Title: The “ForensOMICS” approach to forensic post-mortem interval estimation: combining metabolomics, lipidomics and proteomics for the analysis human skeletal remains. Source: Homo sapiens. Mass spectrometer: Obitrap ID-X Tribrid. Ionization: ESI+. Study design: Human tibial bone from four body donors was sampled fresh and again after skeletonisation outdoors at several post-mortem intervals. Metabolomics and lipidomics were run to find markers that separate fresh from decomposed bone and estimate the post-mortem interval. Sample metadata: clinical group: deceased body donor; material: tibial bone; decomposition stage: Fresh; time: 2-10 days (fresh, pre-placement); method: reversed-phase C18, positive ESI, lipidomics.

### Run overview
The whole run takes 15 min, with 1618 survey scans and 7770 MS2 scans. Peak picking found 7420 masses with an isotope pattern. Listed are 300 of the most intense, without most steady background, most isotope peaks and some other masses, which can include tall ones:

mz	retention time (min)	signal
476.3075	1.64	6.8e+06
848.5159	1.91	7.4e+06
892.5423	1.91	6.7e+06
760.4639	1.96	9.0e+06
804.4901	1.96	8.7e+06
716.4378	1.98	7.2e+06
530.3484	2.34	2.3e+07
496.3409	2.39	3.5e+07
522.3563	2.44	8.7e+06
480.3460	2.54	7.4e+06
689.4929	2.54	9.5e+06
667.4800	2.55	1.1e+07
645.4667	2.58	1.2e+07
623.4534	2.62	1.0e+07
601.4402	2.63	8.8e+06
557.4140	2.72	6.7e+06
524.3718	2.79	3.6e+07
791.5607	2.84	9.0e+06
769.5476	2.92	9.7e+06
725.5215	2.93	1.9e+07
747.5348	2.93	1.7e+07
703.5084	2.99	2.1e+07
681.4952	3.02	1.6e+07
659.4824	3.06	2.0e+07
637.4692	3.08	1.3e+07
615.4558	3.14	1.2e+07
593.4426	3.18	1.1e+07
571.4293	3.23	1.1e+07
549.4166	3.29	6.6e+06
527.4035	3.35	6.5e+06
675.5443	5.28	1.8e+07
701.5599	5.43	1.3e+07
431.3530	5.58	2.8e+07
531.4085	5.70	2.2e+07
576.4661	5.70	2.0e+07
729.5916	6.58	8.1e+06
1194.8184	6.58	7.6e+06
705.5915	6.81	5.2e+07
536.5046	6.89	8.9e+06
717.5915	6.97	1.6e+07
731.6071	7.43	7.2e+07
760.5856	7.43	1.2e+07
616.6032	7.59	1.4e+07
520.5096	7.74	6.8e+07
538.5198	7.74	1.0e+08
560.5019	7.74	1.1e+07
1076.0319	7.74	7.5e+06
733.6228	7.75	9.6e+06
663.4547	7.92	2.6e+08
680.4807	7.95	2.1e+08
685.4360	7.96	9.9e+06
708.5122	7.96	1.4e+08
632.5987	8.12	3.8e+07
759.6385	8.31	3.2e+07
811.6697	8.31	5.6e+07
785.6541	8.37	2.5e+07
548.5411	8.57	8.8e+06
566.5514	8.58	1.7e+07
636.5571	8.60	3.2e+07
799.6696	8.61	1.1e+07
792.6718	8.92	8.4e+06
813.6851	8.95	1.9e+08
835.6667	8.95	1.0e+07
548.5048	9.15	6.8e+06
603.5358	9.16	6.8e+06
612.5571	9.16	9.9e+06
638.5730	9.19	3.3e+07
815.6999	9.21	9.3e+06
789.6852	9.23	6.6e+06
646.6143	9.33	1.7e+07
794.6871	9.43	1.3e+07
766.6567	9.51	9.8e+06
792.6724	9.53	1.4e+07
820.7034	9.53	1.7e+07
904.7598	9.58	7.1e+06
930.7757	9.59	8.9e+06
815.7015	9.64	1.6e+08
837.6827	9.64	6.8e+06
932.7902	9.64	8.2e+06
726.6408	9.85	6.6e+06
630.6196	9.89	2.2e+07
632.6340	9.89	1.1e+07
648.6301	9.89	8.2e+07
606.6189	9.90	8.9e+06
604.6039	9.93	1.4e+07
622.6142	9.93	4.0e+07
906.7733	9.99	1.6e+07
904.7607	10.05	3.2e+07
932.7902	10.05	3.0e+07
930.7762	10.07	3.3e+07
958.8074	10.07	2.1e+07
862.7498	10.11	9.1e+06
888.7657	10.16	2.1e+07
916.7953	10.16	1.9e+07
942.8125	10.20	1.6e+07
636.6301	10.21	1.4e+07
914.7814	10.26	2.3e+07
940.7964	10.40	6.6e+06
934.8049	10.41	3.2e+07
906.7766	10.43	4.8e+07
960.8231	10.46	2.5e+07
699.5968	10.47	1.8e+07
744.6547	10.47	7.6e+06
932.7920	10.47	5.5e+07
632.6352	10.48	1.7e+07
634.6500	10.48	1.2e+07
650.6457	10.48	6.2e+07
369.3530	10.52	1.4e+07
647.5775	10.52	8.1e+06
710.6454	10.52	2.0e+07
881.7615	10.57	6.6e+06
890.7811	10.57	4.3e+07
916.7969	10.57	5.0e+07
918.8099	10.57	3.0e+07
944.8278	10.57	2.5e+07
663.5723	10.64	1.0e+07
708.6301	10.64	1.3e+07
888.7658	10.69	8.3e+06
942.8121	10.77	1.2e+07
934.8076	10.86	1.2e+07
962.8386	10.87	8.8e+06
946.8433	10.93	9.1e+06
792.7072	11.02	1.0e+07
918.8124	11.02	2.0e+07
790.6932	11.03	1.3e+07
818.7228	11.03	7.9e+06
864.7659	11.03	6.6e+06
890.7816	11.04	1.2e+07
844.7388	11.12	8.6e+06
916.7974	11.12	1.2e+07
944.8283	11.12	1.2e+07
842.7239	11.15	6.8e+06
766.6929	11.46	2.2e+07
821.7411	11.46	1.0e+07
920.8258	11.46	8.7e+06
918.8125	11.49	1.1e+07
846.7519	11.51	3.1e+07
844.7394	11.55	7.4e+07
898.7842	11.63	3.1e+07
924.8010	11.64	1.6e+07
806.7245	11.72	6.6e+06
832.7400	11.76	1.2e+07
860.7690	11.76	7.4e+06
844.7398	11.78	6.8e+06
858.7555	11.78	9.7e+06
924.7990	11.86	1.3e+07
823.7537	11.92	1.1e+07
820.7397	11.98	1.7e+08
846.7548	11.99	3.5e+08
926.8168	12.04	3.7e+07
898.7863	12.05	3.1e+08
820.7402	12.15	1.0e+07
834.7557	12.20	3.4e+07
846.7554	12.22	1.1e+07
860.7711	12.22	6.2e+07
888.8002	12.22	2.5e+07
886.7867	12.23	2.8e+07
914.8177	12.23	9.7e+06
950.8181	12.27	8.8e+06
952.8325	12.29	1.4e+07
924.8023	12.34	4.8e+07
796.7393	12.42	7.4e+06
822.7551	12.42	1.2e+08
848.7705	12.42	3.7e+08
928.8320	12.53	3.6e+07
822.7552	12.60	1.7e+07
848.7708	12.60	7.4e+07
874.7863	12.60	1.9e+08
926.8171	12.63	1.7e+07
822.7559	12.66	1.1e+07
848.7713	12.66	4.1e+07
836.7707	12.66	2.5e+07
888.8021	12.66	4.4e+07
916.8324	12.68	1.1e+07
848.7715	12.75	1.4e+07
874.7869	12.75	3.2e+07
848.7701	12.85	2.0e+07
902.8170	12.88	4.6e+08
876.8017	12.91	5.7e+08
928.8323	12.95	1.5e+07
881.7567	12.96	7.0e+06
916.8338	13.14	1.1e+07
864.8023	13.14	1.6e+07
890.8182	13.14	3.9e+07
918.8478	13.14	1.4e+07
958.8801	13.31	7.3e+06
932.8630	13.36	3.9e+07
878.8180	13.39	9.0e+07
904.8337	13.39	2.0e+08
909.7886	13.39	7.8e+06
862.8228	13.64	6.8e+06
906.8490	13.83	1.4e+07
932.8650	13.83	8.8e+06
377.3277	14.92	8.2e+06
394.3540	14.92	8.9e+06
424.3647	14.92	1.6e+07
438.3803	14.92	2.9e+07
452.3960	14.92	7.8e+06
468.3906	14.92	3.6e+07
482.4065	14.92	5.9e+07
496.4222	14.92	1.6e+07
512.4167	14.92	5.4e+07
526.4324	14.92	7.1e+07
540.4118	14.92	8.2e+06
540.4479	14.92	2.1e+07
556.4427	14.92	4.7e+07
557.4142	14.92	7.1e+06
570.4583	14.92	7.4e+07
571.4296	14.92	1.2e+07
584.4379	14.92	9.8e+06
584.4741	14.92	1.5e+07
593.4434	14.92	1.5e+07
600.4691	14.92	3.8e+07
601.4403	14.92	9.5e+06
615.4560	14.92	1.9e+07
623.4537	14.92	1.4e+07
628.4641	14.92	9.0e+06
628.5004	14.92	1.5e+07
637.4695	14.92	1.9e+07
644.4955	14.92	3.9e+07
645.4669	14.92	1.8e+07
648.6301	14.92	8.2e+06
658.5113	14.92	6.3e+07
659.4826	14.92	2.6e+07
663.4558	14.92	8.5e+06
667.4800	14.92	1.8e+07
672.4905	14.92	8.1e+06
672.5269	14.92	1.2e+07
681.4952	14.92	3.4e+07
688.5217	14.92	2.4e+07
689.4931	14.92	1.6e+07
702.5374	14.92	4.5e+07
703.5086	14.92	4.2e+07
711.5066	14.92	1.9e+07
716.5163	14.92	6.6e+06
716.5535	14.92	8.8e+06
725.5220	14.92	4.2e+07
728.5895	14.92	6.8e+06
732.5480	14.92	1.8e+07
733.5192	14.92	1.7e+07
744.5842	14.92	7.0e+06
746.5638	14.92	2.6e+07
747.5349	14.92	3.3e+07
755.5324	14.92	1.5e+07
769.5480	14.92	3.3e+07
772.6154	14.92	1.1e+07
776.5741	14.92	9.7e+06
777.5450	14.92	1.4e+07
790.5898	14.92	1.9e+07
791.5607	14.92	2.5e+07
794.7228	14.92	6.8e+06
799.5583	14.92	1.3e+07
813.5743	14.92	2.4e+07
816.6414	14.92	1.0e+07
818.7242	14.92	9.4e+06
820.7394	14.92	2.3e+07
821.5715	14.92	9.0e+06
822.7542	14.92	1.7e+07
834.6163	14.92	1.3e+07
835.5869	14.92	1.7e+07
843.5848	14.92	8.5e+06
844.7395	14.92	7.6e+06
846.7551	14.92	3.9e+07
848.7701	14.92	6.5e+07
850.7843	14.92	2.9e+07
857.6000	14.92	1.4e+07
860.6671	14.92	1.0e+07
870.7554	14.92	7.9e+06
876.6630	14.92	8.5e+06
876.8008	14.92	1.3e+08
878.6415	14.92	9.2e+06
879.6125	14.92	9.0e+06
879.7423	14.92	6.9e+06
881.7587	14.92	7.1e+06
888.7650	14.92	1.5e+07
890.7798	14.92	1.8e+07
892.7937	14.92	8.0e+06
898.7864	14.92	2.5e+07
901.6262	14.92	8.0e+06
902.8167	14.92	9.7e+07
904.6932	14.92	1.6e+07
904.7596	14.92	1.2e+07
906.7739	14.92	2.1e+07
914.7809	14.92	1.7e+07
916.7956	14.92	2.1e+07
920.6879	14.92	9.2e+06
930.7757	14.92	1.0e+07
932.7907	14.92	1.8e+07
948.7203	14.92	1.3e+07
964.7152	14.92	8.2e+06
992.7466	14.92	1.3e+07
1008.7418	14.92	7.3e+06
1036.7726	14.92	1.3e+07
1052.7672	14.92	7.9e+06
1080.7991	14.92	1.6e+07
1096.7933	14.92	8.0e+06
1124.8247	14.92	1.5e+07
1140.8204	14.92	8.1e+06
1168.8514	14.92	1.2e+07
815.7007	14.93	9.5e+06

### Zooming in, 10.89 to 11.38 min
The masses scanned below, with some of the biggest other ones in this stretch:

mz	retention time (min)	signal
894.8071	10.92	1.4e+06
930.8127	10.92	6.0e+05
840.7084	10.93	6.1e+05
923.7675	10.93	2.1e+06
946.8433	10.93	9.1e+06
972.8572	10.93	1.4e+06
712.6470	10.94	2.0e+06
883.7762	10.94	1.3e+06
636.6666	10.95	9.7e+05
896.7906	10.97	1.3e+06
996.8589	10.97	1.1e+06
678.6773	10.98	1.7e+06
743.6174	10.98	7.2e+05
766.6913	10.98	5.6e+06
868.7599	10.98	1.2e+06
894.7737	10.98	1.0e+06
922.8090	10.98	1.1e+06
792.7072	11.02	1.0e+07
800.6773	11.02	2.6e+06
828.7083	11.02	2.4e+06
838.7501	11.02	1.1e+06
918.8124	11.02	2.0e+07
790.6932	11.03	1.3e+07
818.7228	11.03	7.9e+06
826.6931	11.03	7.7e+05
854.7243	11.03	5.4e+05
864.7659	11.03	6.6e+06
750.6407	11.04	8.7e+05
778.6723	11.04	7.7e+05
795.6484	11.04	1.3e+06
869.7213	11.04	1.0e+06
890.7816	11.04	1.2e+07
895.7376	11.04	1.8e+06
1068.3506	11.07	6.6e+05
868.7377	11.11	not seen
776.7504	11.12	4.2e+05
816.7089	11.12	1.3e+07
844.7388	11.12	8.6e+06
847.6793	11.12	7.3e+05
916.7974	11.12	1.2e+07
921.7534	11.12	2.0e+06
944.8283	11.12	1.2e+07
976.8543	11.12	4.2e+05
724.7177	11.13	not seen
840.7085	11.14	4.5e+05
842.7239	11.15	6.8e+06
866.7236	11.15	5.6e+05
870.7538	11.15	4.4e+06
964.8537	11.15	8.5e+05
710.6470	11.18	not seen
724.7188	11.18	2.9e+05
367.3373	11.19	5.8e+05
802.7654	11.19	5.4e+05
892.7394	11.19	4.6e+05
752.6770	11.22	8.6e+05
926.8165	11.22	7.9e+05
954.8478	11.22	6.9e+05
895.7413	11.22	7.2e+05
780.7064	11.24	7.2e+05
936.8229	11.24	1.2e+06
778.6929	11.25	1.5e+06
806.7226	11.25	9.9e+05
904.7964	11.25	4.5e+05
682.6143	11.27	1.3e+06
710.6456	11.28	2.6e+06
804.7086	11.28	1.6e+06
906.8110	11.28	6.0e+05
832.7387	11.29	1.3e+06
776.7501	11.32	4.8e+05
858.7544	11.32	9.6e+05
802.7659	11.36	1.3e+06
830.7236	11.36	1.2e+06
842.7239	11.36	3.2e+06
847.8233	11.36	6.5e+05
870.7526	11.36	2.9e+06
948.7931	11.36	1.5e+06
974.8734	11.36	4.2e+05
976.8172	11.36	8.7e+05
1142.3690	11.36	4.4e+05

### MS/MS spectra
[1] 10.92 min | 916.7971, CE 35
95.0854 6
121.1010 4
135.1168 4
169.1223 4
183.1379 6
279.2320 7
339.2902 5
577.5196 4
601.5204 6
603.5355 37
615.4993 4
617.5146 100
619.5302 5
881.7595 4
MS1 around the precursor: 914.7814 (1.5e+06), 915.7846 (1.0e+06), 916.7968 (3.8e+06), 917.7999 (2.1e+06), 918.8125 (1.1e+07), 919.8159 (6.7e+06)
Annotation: Tentative composition C57H106NO7+.
Peaks: 95.0854 C7H11+ | 121.1010 C9H13+ | 135.1168 C10H15+ | 169.1223 C10H17O2+ | 183.1379 C11H19O2+ | 279.2320 C18H31O2+ | 339.2902 C21H39O3+ | 577.5196 C37H69O4+ | 601.5204 C39H69O4+ | 603.5355 C39H71O4+ | 617.5146 C39H69O5+ | 619.5302 C39H71O5+ | 881.7595 C57H101O6+

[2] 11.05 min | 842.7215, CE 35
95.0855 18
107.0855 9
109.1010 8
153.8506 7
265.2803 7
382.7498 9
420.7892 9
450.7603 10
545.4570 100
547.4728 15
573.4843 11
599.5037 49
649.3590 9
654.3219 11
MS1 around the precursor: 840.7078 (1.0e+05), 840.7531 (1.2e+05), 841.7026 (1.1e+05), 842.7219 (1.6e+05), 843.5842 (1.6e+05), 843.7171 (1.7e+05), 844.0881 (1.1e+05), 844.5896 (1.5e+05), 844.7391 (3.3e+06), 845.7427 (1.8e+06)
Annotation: triacylglycerol; TG 50:5; C53H92O6; [M+NH4]+.
Peaks: 95.0855 C7H11+ | 107.0855 C8H11+ | 109.1010 C8H13+ | 545.4570 C35H61O4+ | 547.4728 C35H63O4+ | 599.5037 C39H67O4+

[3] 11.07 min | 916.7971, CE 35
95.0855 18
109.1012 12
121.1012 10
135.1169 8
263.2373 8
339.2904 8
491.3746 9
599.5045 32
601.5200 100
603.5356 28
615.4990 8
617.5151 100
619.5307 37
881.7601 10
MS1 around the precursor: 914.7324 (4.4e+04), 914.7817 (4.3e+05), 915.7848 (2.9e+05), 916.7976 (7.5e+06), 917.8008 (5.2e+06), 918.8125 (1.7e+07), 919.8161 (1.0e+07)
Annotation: Tentative composition C57H106NO7+.
Peaks: 95.0855 C7H11+ | 109.1012 C8H13+ | 121.1012 C9H13+ | 135.1169 C10H15+ | 263.2373 C18H31O+ | 339.2904 C21H39O3+ | 491.3746 C30H51O5+ | 599.5045 C39H67O4+ | 601.5200 C39H69O4+ | 603.5356 C39H71O4+ | 615.4990 C39H67O5+ | 617.5151 C39H69O5+ | 619.5307 C39H71O5+ | 881.7601 C57H101O6+

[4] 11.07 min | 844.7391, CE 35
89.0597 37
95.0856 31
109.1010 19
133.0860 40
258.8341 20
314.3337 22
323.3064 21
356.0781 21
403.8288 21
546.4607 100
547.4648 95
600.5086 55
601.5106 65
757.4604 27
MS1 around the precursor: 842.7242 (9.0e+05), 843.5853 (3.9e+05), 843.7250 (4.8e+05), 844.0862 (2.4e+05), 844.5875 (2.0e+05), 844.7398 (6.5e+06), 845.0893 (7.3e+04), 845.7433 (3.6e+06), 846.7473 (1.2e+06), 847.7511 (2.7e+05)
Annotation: Tentative composition C53H98NO6+.

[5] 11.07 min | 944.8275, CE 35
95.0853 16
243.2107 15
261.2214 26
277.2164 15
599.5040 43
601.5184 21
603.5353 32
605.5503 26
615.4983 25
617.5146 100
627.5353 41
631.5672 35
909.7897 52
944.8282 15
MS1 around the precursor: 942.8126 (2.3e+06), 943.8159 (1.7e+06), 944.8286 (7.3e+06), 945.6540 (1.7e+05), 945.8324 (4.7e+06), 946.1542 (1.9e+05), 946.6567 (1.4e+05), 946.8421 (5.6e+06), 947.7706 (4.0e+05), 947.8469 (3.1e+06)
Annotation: Tentative composition C59H110NO7+.
Peaks: 95.0853 C7H11+ | 243.2107 C18H27+ | 261.2214 C18H29O+ | 277.2164 C18H29O2+ | 599.5040 C39H67O4+ | 601.5184 C39H69O4+ | 603.5353 C39H71O4+ | 605.5503 C39H73O4+ | 615.4983 C39H67O5+ | 617.5146 C39H69O5+ | 627.5353 C41H71O4+ | 631.5672 C41H75O4+ | 909.7897 C59H105O6+ | 944.8282 C59H110NO7+ precursor

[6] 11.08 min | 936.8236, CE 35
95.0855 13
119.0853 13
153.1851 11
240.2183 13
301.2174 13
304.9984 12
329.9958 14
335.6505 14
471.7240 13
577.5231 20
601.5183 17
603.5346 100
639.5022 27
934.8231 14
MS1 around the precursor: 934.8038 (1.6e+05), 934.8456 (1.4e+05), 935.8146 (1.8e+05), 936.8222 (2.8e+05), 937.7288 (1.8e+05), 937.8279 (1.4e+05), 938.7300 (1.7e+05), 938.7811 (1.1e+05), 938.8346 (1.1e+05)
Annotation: Tentative composition C57H110NO8+. A better scan would help confirm this.

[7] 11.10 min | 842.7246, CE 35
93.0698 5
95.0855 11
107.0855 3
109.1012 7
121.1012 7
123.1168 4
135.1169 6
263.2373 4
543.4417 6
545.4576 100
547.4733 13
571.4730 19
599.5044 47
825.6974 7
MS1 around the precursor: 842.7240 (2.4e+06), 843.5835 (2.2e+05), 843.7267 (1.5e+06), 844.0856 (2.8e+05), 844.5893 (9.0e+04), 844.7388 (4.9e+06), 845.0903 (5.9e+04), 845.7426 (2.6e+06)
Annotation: triacylglycerol; TG 50:5; C53H92O6; [M+NH4]+. Only the total of carbons and double bonds is known.
Peaks: 93.0698 C7H9+ | 95.0855 C7H11+ | 109.1012 C8H13+ | 121.1012 C9H13+ | 135.1169 C10H15+ | 263.2373 C18H31O+ | 543.4417 C35H59O4+ | 545.4576 C35H61O4+ | 547.4733 C35H63O4+ | 571.4730 C37H63O4+ | 599.5044 C39H67O4+ | 825.6974 C53H93O6+

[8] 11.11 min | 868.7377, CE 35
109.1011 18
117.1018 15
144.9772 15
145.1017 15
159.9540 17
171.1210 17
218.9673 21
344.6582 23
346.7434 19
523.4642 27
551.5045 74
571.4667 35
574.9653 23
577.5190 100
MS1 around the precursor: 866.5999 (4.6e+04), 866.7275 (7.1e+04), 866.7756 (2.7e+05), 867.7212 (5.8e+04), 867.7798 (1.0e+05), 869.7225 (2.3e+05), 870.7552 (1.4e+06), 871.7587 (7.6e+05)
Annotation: Tentative composition C55H98NO6+.
Peaks: 109.1011 C8H13+ | 144.9772 C4HO6+ | 145.1017 C11H13+ | 551.5045 C35H67O4+ | 577.5190 C37H69O4+

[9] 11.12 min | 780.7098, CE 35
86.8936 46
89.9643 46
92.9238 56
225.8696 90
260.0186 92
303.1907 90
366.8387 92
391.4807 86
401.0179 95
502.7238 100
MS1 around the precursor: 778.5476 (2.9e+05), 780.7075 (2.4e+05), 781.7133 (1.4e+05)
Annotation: Tentative composition C48H94NO6+. A better scan would help confirm this. Some main peaks are unassigned, so the spectrum may be mixed.

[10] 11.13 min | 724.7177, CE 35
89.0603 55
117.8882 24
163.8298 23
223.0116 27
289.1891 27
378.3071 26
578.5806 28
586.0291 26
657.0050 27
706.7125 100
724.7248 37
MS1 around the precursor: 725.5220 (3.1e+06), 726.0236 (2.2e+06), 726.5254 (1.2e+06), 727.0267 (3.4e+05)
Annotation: Tentative composition C46H94NO4+. A better scan would help confirm this. Some main peaks are unassigned, so the spectrum may be mixed.

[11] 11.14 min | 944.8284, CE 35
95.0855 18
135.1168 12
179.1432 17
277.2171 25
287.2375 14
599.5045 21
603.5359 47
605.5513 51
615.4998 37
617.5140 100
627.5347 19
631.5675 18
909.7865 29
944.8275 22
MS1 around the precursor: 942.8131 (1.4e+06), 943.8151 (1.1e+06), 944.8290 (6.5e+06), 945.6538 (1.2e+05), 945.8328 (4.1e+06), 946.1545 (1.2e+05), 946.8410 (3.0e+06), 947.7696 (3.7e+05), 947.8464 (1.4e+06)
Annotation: Tentative composition C59H110NO7+.
Peaks: 95.0855 C7H11+ | 135.1168 C10H15+ | 179.1432 C12H19O+ | 277.2171 C18H29O2+ | 287.2375 C20H31O+ | 599.5045 C39H67O4+ | 603.5359 C39H71O4+ | 605.5513 C39H73O4+ | 615.4998 C39H67O5+ | 617.5140 C39H69O5+ | 627.5347 C41H71O4+ | 631.5675 C41H75O4+ | 944.8275 C59H110NO7+ precursor

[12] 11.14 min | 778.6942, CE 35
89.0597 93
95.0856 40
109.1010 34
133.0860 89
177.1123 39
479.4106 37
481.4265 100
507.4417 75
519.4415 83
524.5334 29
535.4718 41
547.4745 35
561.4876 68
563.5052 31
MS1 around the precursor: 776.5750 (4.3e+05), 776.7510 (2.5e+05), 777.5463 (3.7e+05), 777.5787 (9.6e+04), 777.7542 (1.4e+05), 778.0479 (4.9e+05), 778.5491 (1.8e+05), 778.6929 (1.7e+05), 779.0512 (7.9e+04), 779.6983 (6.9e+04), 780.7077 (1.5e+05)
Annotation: C48H92NO6+; most likely C48H88O6 as [M+NH4]+. No structure assigned. Confidence 0.93. Likely class: Glycerolipids.
Peaks: 95.0856 C7H11+ | 109.1010 C8H13+ | 479.4106 C30H55O4+ | 481.4265 C30H57O4+ | 507.4417 C32H59O4+ | 519.4415 C33H59O4+ | 524.5334 C38H68+• | 535.4718 C34H63O4+ | 561.4876 C36H65O4+ | 563.5052 C36H67O4+

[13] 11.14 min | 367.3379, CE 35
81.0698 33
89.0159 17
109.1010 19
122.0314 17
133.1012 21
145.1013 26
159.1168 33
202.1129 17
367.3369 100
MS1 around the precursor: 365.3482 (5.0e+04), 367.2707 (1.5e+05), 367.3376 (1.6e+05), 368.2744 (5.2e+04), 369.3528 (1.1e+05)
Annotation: C27H43+; most likely C27H46O2 as [M+H-2H2O]+. No structure assigned. Confidence 0.72. Likely class: Steroids and steroid derivatives.
Peaks: 81.0698 C6H9+ | 109.1010 C8H13+ | 145.1013 C11H13+ | 159.1168 C12H15+ | 367.3369 C27H43+ precursor
Candidates, with the chance of each: 7alpha-Hydroxycholesterol, CC(C)CCCC(C)C1CCC2C3C(O)C=C4CC(O)CCC4(C)C3CCC12C as [M+H-2H2O]+, p=24% | 4beta-hydroxy-cholesterol (LMST01010014), CC(C)CCCC(C)C1CCC2C3CC=C4C(O)C(O)CCC4(C)C3CCC12C as [M+H-2H2O]+, p=11% | CC(C)CCCC(C)C1CCC2C3=CC=C4C=CCCC4(C)C3CCC21C as [M+H]+, p=8% | 20S-Hydroxycholesterol, CC(C)CCCC(C)(O)C1CCC2C3CC=C4CC(O)CCC4(C)C3CCC21C as [M+H-2H2O]+, p=6% | CC(C)CCCC(C)C1CCC2(O)C3CC=C4CC(O)CCC4(C)C3CCC12C as [M+H-2H2O]+, p=5% | other, p=46%

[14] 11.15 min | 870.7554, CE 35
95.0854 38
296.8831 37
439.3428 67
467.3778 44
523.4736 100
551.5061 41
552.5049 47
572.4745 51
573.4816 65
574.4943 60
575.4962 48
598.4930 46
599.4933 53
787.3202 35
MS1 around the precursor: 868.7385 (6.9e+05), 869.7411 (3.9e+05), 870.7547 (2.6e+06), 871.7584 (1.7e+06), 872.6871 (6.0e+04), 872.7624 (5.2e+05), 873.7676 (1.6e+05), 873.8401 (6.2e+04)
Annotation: Composition C55H100NO6+; not identified further.

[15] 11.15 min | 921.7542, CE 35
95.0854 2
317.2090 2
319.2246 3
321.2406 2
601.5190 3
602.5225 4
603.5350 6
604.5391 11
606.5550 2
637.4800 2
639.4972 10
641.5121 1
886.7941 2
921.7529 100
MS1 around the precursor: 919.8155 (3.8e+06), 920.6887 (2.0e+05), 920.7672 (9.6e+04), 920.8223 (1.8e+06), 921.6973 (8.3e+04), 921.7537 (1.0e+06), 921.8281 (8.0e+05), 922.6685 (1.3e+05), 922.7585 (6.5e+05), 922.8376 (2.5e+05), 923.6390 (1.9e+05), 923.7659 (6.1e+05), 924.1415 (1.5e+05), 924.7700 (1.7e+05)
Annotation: Tentative composition C57H102NaO7+.
Peaks: 95.0854 C7H11+ | 317.2090 C18H30NaO3+ | 319.2246 C18H32NaO3+ | 321.2406 C18H34NaO3+ | 601.5190 C39H69O4+ | 603.5350 C39H71O4+ | 637.4800 C39H66NaO5+ | 921.7529 C57H102NaO7+ precursor

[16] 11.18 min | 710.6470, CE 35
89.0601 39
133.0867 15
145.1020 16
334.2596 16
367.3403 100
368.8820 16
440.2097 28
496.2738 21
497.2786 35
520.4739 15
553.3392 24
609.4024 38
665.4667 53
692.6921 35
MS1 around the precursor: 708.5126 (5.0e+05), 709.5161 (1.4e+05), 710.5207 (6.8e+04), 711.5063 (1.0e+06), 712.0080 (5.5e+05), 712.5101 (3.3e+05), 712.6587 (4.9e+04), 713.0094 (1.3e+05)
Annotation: Low-mass fragments fit 89.0601 C4H9O2+. Often a marker: 89.0601 (polyethylene glycol unit); isomers are possible.

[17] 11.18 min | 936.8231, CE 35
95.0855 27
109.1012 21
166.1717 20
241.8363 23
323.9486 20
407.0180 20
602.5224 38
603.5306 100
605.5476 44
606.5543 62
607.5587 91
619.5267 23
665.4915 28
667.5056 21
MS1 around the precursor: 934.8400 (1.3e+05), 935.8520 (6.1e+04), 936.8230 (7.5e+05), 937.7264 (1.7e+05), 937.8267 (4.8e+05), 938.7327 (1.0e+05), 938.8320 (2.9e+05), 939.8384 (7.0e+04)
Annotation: Tentative composition C57H110NO8+. A better scan would help confirm this.

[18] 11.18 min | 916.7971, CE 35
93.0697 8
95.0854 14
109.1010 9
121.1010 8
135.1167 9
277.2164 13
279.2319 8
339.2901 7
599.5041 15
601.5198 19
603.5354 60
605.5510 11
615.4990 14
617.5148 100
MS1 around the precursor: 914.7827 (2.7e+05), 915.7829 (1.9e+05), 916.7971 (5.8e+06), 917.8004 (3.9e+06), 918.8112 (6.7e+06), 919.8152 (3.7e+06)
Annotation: Tentative composition C57H106NO7+.
Peaks: 93.0697 C7H9+ | 95.0854 C7H11+ | 109.1010 C8H13+ | 121.1010 C9H13+ | 135.1167 C10H15+ | 277.2164 C18H29O2+ | 279.2319 C18H31O2+ | 339.2901 C21H39O3+ | 599.5041 C39H67O4+ | 601.5198 C39H69O4+ | 603.5354 C39H71O4+ | 605.5510 C39H73O4+ | 615.4990 C39H67O5+ | 617.5148 C39H69O5+

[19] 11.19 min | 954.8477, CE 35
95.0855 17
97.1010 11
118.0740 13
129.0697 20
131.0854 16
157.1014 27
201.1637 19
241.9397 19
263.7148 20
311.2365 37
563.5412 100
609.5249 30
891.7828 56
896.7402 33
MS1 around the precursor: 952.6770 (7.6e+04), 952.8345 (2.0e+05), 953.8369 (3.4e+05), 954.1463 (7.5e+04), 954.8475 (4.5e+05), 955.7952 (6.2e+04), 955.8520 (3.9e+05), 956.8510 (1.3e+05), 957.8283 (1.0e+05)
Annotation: Tentative composition C61H112NO6+.
Peaks: 95.0855 C7H11+ | 97.1010 C7H13+ | 129.0697 C10H9+ | 131.0854 C10H11+ | 157.1014 C12H13+ | 201.1637 C15H21+ | 311.2365 C22H31O+ | 563.5412 C37H71O3+ | 609.5249 C41H69O3+ | 891.7828 C59H103O5+

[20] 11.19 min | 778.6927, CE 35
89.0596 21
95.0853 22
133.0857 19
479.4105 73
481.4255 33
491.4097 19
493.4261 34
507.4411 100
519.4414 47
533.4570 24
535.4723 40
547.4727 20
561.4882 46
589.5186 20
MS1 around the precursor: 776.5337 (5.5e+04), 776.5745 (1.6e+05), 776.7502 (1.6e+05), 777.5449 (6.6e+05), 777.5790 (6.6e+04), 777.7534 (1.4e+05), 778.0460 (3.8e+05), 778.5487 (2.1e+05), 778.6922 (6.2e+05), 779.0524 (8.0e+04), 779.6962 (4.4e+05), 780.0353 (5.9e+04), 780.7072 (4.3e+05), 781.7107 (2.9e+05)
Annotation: C48H92NO6+; most likely C48H88O6 as [M+NH4]+. No structure assigned. Confidence 0.98. Likely class: Glycerolipids.
Peaks: 95.0853 C7H11+ | 479.4105 C30H55O4+ | 481.4255 C30H57O4+ | 491.4097 C31H55O4+ | 493.4261 C31H57O4+ | 507.4411 C32H59O4+ | 519.4414 C33H59O4+ | 533.4570 C34H61O4+ | 535.4723 C34H63O4+ | 547.4727 C35H63O4+ | 561.4882 C36H65O4+ | 589.5186 C38H69O4+

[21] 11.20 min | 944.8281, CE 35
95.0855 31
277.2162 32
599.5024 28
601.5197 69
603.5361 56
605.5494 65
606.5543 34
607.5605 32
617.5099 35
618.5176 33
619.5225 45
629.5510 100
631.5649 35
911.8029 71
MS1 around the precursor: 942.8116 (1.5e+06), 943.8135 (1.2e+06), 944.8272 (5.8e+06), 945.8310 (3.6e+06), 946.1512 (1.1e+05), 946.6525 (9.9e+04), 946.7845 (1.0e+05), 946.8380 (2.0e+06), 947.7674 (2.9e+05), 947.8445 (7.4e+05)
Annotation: C59H110NO7+; most likely C59H106O7 as [M+NH4]+. No structure assigned. Confidence 0.86.
Peaks: 95.0855 C7H11+ | 277.2162 C18H29O2+ | 599.5024 C39H67O4+ | 601.5197 C39H69O4+ | 603.5361 C39H71O4+ | 605.5494 C39H73O4+ | 629.5510 C41H73O4+ | 631.5649 C41H75O4+

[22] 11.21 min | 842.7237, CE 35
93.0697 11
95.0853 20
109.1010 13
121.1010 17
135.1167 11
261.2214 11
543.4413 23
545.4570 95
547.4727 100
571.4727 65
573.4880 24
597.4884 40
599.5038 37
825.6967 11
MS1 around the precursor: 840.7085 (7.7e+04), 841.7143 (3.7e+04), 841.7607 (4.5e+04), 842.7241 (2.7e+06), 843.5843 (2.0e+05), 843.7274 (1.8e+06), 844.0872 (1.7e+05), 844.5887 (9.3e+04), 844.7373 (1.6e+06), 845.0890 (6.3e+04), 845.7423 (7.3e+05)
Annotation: Lipid: TG 50:5 (C53H92O6, [M+NH4]+).
Peaks: 93.0697 C7H9+ | 95.0853 C7H11+ | 109.1010 C8H13+ | 121.1010 C9H13+ | 135.1167 C10H15+ | 261.2214 C18H29O+ | 543.4413 C35H59O4+ | 545.4570 C35H61O4+ | 547.4727 C35H63O4+ | 571.4727 C37H63O4+ | 573.4880 C37H65O4+ | 597.4884 C39H65O4+ | 599.5038 C39H67O4+ | 825.6967 C53H93O6+

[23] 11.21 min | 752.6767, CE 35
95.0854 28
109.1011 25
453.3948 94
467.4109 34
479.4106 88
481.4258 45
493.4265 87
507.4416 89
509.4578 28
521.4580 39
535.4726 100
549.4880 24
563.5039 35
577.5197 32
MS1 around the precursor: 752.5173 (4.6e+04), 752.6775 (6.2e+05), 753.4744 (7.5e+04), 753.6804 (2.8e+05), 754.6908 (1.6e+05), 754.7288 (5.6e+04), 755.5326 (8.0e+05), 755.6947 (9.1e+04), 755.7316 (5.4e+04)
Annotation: Level 3: TG 43:1 | C46H86O6 | [M+NH4]+.
Peaks: 95.0854 C7H11+ | 109.1011 C8H13+ | 453.3948 C28H53O4+ | 467.4109 C29H55O4+ | 479.4106 C30H55O4+ | 481.4258 C30H57O4+ | 493.4265 C31H57O4+ | 507.4416 C32H59O4+ | 509.4578 C32H61O4+ | 521.4580 C33H61O4+ | 535.4726 C34H63O4+ | 549.4880 C35H65O4+ | 563.5039 C36H67O4+ | 577.5197 C37H69O4+

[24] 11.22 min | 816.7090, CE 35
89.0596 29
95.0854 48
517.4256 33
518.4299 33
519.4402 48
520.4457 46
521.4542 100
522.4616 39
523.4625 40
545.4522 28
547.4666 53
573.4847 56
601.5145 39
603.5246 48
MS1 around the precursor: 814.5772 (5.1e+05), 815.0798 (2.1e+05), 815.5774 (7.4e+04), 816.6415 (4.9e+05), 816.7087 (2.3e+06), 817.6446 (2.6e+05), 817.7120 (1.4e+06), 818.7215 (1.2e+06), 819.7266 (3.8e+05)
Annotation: Composition C51H94NO6+; not identified further.

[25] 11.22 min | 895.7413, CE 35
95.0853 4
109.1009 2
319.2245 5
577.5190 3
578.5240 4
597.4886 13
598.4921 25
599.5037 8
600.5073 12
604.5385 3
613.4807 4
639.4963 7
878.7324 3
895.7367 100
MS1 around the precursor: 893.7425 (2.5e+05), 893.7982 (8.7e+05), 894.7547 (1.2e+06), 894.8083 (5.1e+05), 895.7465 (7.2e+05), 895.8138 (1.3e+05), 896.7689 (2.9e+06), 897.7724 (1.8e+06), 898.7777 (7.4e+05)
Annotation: Tentative composition C55H100NaO7+.
Peaks: 95.0853 C7H11+ | 109.1009 C8H13+ | 319.2245 C18H32NaO3+ | 577.5190 C37H69O4+ | 597.4886 C39H65O4+ | 598.4921 C37H67NaO4+• | 599.5037 C39H67O4+ | 639.4963 C39H68NaO5+ | 878.7324 C55H99NaO6+• | 895.7367 C55H100NaO7+ precursor

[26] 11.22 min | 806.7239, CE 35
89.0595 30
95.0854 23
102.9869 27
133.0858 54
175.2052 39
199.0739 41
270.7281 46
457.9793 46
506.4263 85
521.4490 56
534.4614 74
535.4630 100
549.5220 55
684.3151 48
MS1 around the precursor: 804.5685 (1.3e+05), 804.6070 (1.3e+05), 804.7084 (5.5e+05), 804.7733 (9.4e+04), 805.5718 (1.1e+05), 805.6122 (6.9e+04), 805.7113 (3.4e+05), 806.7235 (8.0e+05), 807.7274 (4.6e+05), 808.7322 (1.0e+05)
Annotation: Tentative composition C50H96NO6+.

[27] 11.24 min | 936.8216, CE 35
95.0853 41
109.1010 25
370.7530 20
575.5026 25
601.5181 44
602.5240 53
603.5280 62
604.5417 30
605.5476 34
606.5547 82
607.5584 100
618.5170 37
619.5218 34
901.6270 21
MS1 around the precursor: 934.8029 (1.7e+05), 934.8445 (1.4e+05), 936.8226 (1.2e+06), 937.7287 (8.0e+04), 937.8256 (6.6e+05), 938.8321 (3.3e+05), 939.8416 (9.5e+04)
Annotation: Tentative composition C57H110NO8+.

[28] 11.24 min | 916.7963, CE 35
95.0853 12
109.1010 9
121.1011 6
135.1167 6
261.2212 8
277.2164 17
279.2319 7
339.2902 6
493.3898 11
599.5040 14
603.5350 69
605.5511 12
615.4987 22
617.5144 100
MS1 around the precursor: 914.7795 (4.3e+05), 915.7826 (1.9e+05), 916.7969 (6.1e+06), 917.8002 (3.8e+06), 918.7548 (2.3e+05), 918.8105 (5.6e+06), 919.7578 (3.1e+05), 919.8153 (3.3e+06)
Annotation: Tentative composition C57H106NO7+.
Peaks: 95.0853 C7H11+ | 109.1010 C8H13+ | 121.1011 C9H13+ | 135.1167 C10H15+ | 261.2212 C18H29O+ | 277.2164 C18H29O2+ | 279.2319 C18H31O2+ | 339.2902 C21H39O3+ | 493.3898 C30H53O5+ | 599.5040 C39H67O4+ | 603.5350 C39H71O4+ | 605.5511 C39H73O4+ | 615.4987 C39H67O5+ | 617.5144 C39H69O5+

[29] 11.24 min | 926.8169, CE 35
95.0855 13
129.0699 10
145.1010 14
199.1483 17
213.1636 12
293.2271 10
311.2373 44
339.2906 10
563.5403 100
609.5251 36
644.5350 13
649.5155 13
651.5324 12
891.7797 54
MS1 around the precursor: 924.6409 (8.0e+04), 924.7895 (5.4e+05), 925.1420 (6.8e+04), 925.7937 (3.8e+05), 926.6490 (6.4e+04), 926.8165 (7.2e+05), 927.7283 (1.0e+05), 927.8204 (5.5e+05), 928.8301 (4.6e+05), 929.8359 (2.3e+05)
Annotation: Tentative composition C59H108NO6+.
Peaks: 95.0855 C7H11+ | 129.0699 C10H9+ | 145.1010 C11H13+ | 199.1483 C15H19+ | 213.1636 C16H21+ | 293.2271 C22H29+ | 311.2373 C22H31O+ | 339.2906 C21H39O3+ | 563.5403 C37H71O3+ | 609.5251 C41H69O3+ | 644.5350 C41H72O5+• | 891.7797 C59H103O5+

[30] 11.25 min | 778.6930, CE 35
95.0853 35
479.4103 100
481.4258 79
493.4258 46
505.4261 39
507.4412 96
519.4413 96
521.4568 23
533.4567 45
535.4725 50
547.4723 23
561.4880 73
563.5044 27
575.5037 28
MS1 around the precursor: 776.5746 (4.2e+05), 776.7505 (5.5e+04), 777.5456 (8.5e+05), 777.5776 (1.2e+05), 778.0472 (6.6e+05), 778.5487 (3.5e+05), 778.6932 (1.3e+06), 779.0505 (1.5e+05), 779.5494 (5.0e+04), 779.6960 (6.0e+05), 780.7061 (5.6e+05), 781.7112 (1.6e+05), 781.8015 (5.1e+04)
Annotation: Level 3: TG 45:2 | C48H88O6 | [M+NH4]+.
Peaks: 95.0853 C7H11+ | 479.4103 C30H55O4+ | 481.4258 C30H57O4+ | 493.4258 C31H57O4+ | 505.4261 C32H57O4+ | 507.4412 C32H59O4+ | 519.4413 C33H59O4+ | 521.4568 C33H61O4+ | 533.4567 C34H61O4+ | 535.4725 C34H63O4+ | 547.4723 C35H63O4+ | 561.4880 C36H65O4+ | 563.5044 C36H67O4+ | 575.5037 C37H67O4+

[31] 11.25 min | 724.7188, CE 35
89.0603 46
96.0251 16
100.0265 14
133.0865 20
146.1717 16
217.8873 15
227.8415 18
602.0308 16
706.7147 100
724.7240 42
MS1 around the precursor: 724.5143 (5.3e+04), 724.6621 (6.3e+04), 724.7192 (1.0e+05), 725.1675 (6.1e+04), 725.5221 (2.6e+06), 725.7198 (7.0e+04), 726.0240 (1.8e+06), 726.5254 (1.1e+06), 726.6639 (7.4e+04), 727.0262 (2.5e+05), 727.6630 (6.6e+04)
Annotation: Tentative composition C46H94NO4+. The spectrum may be mixed.

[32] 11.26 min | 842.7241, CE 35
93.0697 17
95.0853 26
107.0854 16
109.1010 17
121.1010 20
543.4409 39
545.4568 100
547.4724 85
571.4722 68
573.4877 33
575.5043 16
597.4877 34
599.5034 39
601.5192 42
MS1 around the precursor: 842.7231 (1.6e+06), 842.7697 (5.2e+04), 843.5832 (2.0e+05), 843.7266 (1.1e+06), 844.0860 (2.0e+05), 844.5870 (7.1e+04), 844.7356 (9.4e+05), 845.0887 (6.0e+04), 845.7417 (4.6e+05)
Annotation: [M+NH4]+ of TG 50:5, C53H92O6 (rule-based lipid annotation).
Peaks: 93.0697 C7H9+ | 95.0853 C7H11+ | 107.0854 C8H11+ | 109.1010 C8H13+ | 121.1010 C9H13+ | 543.4409 C35H59O4+ | 545.4568 C35H61O4+ | 547.4724 C35H63O4+ | 571.4722 C37H63O4+ | 573.4877 C37H65O4+ | 575.5043 C37H67O4+ | 597.4877 C39H65O4+ | 599.5034 C39H67O4+ | 601.5192 C39H69O4+

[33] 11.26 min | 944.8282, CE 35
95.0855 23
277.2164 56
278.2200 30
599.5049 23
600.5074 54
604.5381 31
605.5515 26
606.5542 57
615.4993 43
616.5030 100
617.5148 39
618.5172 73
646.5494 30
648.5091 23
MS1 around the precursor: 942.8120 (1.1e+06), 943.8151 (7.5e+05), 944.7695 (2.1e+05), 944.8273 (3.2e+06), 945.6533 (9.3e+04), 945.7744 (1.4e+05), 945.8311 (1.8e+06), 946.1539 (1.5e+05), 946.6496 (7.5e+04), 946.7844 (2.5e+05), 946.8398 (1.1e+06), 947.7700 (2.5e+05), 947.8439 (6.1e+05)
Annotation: Tentative composition C59H110NO7+.

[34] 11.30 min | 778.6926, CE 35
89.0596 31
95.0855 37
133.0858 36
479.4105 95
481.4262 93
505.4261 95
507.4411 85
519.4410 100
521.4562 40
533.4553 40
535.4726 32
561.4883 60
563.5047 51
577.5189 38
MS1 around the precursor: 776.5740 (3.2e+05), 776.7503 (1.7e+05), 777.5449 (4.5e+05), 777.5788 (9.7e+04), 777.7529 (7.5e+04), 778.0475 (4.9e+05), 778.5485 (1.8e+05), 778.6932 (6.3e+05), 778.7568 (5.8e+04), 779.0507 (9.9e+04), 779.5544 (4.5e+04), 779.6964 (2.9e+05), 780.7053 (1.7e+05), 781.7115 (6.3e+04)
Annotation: Composition C48H92NO6+; not identified further. Confidence 1.00. Likely class: Glycerolipids.
Peaks: 95.0855 C7H11+ | 479.4105 C30H55O4+ | 481.4262 C30H57O4+ | 505.4261 C32H57O4+ | 507.4411 C32H59O4+ | 519.4410 C33H59O4+ | 521.4562 C33H61O4+ | 533.4553 C34H61O4+ | 535.4726 C34H63O4+ | 561.4883 C36H65O4+ | 563.5047 C36H67O4+ | 577.5189 C37H69O4+

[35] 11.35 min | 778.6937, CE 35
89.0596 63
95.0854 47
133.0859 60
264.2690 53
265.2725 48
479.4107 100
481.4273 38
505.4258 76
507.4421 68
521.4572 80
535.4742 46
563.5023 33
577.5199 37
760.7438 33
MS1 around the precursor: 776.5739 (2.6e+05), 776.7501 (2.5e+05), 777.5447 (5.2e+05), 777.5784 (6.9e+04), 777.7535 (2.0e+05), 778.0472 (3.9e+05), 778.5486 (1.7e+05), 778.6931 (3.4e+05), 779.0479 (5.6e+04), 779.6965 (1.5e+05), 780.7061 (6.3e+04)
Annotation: Composition C48H92NO6+; not identified further. Confidence 0.99. Likely class: Glycerolipids.
Peaks: 95.0854 C7H11+ | 264.2690 C18H34N+ | 479.4107 C30H55O4+ | 505.4258 C32H57O4+ | 507.4421 C32H59O4+ | 521.4572 C33H61O4+ | 563.5023 C36H67O4+ | 577.5199 C37H69O4+

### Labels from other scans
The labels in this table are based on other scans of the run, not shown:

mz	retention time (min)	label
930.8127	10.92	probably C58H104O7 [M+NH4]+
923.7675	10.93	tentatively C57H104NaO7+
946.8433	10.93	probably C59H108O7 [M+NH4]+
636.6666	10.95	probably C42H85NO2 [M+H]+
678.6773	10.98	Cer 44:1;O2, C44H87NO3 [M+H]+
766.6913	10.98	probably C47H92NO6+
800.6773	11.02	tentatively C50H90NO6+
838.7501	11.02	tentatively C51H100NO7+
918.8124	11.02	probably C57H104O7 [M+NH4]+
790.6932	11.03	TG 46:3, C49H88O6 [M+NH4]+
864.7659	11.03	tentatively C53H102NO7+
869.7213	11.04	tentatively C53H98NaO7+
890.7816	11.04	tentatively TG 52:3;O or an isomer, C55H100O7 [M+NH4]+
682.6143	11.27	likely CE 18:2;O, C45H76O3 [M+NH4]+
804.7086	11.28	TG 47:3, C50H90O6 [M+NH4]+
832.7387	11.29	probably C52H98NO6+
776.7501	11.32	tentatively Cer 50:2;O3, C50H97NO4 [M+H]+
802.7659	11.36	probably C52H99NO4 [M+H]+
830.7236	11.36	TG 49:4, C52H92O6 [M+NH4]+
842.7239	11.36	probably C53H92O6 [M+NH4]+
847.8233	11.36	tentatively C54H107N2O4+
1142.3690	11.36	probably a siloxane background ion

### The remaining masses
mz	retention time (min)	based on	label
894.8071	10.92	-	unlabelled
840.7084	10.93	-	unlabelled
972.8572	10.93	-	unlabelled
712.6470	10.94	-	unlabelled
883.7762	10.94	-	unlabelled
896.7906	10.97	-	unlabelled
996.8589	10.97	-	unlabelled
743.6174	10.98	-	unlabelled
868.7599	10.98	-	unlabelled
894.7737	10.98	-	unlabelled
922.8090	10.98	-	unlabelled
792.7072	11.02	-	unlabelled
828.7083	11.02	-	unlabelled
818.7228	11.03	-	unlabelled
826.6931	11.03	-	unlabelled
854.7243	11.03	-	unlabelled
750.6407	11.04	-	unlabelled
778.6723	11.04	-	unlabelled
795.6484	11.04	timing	probably [M+Na]+ of the molecule that gives 790.6932 (TG 46:3)
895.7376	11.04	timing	probably [M+Na]+ of the molecule that gives 890.7816 (tentatively TG 52:3;O or an isomer)
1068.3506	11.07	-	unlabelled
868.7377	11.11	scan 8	tentatively C55H98NO6+ (not in the survey scan, so doubtful)
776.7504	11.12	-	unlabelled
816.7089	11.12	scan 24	probably C51H94NO6+
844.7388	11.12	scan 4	tentatively C53H98NO6+
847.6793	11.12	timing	probably [M+Na]+ of the molecule that gives 842.7239 (TG 50:5)
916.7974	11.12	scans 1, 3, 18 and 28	tentatively C57H106NO7+
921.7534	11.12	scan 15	tentatively C57H102NaO7+
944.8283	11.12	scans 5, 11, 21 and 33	probably C59H106O7 [M+NH4]+
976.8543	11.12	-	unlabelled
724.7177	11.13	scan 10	tentatively C46H94NO4+ (the spectrum may be mixed) (not in the survey scan, so doubtful)
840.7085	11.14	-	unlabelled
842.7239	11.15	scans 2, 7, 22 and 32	TG 50:5, C53H92O6 [M+NH4]+
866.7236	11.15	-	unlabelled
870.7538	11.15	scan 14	probably C55H100NO6+
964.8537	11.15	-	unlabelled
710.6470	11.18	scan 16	unlabelled
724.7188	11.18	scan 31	tentatively C46H94NO4+ (the spectrum may be mixed)
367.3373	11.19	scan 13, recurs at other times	probably C27H46O2 [M+H-2H2O]+ (perhaps background, or a peak's tail)
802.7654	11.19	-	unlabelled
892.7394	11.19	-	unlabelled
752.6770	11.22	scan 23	TG 43:1, C46H86O6 [M+NH4]+
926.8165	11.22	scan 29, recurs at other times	tentatively C59H108NO6+ (perhaps background, or a peak's tail)
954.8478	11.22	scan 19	tentatively C61H112NO6+
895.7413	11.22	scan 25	tentatively C55H100NaO7+
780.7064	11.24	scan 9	tentatively C48H94NO6+ (the spectrum may be mixed)
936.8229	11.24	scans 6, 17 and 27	tentatively C57H110NO8+
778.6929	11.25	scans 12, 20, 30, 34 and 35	TG 45:2, C48H88O6 [M+NH4]+
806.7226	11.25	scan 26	tentatively C50H96NO6+
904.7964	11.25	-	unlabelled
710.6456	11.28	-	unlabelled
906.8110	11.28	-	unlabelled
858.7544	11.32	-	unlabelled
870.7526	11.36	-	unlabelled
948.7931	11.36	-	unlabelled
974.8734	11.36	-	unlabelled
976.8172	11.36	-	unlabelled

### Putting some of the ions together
- At 11.03 min, 2 masses probably come from one molecule, TG 46:3 (C49H88O6): 790.6932 [M+NH4]+ and 795.6484 [M+Na]+.
- At 11.04 min, 2 masses probably come from one molecule, tentatively TG 52:3;O or an isomer (C55H100O7): 890.7816 [M+NH4]+ and 895.7376 [M+Na]+.
- At 11.15 min, 2 masses probably come from one molecule, TG 50:5 (C53H92O6): 842.7239 [M+NH4]+ and 847.6793 [M+Na]+.